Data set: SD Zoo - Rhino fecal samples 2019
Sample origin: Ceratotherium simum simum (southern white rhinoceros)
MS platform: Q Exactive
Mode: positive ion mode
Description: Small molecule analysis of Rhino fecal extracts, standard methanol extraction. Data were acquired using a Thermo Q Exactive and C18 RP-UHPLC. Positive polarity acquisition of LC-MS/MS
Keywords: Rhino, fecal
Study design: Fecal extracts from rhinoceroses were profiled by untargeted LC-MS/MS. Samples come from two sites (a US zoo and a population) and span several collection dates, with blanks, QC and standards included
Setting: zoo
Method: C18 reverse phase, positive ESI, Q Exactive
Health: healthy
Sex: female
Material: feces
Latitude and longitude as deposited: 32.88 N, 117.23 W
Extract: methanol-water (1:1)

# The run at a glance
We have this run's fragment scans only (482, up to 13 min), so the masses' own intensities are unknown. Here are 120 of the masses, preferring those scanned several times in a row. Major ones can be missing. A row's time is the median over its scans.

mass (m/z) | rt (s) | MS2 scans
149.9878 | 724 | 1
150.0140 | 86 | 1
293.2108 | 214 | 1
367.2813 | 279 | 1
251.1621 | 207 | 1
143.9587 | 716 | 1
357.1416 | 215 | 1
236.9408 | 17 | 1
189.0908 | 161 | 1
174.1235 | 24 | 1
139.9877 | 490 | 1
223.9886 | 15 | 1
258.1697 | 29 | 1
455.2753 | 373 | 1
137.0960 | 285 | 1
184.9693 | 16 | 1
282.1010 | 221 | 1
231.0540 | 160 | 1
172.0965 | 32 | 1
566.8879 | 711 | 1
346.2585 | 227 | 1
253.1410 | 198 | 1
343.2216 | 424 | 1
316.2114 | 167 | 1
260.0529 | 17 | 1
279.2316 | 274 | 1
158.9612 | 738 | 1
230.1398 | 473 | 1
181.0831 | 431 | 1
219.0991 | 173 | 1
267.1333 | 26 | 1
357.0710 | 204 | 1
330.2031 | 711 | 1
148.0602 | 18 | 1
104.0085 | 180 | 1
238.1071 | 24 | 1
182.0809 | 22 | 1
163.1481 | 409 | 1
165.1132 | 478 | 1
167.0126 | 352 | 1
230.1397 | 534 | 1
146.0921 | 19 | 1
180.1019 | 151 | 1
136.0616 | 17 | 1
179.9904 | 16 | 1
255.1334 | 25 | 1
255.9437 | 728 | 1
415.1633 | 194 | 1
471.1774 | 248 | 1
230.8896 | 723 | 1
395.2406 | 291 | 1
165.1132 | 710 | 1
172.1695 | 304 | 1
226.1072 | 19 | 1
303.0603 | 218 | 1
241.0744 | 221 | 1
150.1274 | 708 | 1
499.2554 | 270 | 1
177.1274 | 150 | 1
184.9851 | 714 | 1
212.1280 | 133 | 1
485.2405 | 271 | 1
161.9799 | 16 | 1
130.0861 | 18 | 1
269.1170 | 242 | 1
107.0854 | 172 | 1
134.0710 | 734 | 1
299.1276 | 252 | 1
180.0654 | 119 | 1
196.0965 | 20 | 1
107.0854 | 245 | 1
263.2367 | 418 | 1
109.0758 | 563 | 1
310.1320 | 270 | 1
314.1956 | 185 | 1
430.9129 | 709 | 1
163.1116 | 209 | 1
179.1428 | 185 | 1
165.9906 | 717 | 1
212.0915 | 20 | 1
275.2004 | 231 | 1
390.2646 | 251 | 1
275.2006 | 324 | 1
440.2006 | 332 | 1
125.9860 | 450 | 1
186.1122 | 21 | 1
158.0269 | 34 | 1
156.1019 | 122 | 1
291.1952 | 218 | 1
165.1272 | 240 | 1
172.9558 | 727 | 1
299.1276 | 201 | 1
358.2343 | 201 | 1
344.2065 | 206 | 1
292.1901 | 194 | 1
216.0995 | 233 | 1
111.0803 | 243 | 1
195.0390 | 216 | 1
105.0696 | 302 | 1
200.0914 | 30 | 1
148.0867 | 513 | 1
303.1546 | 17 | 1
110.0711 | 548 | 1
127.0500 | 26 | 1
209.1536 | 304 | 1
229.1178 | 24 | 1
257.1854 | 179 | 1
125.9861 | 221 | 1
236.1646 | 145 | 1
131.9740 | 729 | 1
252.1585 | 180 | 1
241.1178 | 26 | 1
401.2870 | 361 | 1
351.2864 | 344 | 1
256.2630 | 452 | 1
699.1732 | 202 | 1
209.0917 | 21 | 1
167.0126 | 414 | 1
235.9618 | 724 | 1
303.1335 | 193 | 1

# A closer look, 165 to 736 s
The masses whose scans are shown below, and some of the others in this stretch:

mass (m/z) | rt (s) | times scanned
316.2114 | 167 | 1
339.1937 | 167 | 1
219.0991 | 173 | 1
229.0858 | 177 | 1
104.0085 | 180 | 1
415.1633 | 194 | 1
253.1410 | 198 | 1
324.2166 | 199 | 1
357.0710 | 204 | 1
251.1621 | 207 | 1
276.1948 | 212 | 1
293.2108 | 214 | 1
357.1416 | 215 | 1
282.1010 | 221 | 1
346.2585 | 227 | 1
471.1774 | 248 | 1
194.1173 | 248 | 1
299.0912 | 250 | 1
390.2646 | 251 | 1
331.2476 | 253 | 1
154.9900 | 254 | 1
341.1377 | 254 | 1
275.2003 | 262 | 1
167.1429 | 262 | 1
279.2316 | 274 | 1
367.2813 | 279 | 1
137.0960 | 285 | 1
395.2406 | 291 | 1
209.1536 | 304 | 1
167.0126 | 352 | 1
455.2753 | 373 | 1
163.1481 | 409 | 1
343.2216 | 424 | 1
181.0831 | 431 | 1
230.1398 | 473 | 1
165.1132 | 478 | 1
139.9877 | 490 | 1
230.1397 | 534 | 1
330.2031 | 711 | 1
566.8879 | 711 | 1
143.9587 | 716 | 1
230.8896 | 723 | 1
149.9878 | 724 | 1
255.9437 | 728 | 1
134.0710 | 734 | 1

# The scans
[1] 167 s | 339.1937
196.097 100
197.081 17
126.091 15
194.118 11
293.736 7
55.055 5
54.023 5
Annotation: Small ions: 126.091 C7H12NO+, 55.055 C4H7+.

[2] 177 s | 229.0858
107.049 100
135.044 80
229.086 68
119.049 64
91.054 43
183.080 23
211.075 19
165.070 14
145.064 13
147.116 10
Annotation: Losses from the precursor: H2O to 211.075, CH2O2 to 183.080, CH2O2 + H2O to 165.070. Assigned ions: 211.075 C14H11O2+, 183.080 C13H11O+, 135.044 C8H7O2+, 119.049 C8H7O+, 107.049 C7H7O+, 91.054 C7H7+. Likely O=C1C=C(C=Cc2ccc(O)cc2)C=C(O)C1 (C14H12O3, [M+H]+).
Chance of each structure for C14H12O3 [M+H]+:
O=C1C=C(C=Cc2ccc(O)cc2)C=C(O)C1: 74%
something else: 26%

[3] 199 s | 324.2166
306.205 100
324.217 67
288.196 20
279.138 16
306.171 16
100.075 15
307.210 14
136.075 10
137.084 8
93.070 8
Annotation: Losses from the precursor: H2O to 306.205, 2 H2O to 288.196. Fragments: 306.205 C18H28NO3+, 288.196 C18H26NO2+, 100.075 C5H10NO+. Ion C18H30NO4+, likely [M+H]+ of C18H29NO4; structure open.

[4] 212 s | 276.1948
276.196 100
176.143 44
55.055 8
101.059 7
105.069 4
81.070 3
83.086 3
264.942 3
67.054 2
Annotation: Peaks explained: 176.143 C12H18N+, 105.069 C8H9+, 101.059 C5H9O2+, 55.055 C4H7+. Tentative composition C17H26NO2+.

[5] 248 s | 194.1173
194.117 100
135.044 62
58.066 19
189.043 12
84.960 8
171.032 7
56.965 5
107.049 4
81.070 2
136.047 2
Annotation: Losses from the precursor: C3H9N to 135.044. Assigned product ions: 135.044 C8H7O2+, 107.049 C7H7O+, 58.066 C3H8N+. [M]+ of C11H16NO2; best candidate, uncertain: (4-carboxyphenyl)methyl-trimethylazanium, C[N+](C)(C)Cc1ccc(C(=O)O)cc1.
Chance of each structure for C11H16NO2 [M]+:
(4-carboxyphenyl)methyl-trimethylazanium, C[N+](C)(C)Cc1ccc(C(=O)O)cc1: 54%
(3-carboxyphenyl)methyl-trimethylazanium, C[N+](C)(C)Cc1cccc(C(=O)O)c1: 6%
something else: 40%

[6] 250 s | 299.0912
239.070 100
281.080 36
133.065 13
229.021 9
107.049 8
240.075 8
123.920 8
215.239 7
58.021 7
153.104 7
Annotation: Losses from the precursor: H2O to 281.080, C2H4O2 to 239.070. Peaks explained: 281.080 C17H13O4+, 239.070 C15H11O3+, 133.065 C9H9O+. Ion C17H15O5+, likely [M+H]+ of C17H14O5; structure open.
Chance of each structure for C17H14O5 [M+H]+:
3-(1,8-dihydroxy-9-oxo-10H-anthracen-2-yl)propanoic acid, O=C(O)CCc1ccc2c(c1O)C(=O)c1c(O)cccc1C2: 12%
something else: 88%

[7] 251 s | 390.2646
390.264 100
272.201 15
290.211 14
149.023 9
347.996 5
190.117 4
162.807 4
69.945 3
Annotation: Composition C23H36NO4+; not identified further. This scan alone may not settle the call.

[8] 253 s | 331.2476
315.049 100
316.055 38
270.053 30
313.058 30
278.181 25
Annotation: Tentative composition C18H35O5+. This ion alone may not settle the call.

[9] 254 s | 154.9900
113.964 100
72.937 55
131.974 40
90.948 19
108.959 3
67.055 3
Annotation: Reads as inorganic or metal-containing ion.

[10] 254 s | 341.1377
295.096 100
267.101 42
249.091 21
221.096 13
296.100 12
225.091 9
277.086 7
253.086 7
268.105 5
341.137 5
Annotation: Losses from the precursor: C2H6O to 295.096. Ion C20H21O5+, likely [M+H]+ of C20H20O5; structure open.
Chance of each structure for C20H20O5 [M+H]+:
CCOC1(C)c2ccc3c(c2CCC1O)C(=O)C(=O)c1c(C)coc1-3: 10%
CCOC(=O)C1C(C)COC12OC(=O)c1c2ccc2c(C)cccc12: 5%
3-[6-(3-ethoxy-3-oxopropyl)dibenzofuran-4-yl]propanoic acid, CCOC(=O)CCc1cccc2c1oc1c(CCC(=O)O)cccc12: 4%
something else: 81%

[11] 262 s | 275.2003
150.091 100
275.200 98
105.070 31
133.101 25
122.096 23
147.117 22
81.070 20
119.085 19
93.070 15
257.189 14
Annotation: Assigned product ions: 147.117 C11H15+, 133.101 C10H13+, 105.070 C8H9+, 81.070 C6H9+. Composition C18H27O2+; not identified further.

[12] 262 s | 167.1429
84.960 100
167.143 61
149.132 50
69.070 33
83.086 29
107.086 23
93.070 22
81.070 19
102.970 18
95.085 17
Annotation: Losses from the precursor: H2O to 149.132. Composition C11H19O+; not identified further.

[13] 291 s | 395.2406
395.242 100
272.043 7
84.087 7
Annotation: Tentative composition C20H36NaO6+. This scan alone may not settle the call.

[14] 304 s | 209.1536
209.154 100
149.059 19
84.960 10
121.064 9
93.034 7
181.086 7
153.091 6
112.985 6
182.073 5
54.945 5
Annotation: Losses from the precursor: C4H8 to 153.091. Composition C13H21O2+; not identified further. This scan alone may not settle the call.

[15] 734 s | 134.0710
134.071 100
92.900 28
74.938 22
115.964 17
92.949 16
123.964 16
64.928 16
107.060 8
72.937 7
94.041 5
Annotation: Reads as inorganic or metal-containing ion.

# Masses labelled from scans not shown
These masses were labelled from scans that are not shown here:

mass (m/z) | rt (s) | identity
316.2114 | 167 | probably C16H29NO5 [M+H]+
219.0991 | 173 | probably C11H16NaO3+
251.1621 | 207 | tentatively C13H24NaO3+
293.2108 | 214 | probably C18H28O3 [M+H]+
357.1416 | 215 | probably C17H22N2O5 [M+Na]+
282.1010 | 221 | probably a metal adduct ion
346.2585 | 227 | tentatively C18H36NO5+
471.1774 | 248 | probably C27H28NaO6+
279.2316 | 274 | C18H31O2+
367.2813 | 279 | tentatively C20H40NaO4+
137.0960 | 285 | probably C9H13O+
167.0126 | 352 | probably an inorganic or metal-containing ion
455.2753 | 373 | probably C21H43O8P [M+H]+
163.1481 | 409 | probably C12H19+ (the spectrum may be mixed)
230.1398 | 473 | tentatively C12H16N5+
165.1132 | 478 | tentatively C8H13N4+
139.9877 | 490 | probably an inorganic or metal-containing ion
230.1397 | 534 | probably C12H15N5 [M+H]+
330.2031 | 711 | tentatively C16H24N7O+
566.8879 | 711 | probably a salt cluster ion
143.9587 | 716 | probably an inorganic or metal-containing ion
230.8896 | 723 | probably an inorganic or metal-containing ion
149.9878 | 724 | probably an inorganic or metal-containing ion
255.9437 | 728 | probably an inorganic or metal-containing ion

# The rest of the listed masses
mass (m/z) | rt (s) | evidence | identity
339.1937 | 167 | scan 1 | unknown
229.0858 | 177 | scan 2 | likely O=C1C=C(C=Cc2ccc(O)cc2)C=C(O)C1, C14H12O3 [M+H]+
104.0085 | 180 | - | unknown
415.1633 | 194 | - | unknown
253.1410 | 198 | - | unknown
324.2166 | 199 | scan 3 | probably C18H29NO4 [M+H]+
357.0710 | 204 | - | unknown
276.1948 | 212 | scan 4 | tentatively C17H26NO2+
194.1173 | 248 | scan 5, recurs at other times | tentatively (4-carboxyphenyl)methyl-trimethylazanium, C11H16NO2 [M]+, usually a lab contaminant (perhaps background, or a peak's tail)
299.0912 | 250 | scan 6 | probably C17H14O5 [M+H]+
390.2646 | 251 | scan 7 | probably C23H36NO4+
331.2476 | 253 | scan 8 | tentatively C18H35O5+
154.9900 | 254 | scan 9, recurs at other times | probably an inorganic or metal-containing ion (perhaps background, or a peak's tail)
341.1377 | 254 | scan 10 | probably C20H20O5 [M+H]+
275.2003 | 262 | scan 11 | C18H27O2+
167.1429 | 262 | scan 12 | C11H19O+
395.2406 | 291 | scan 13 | tentatively C20H36NaO6+
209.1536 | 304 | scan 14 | probably C13H21O2+
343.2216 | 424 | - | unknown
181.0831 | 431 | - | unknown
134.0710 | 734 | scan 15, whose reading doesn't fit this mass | unknown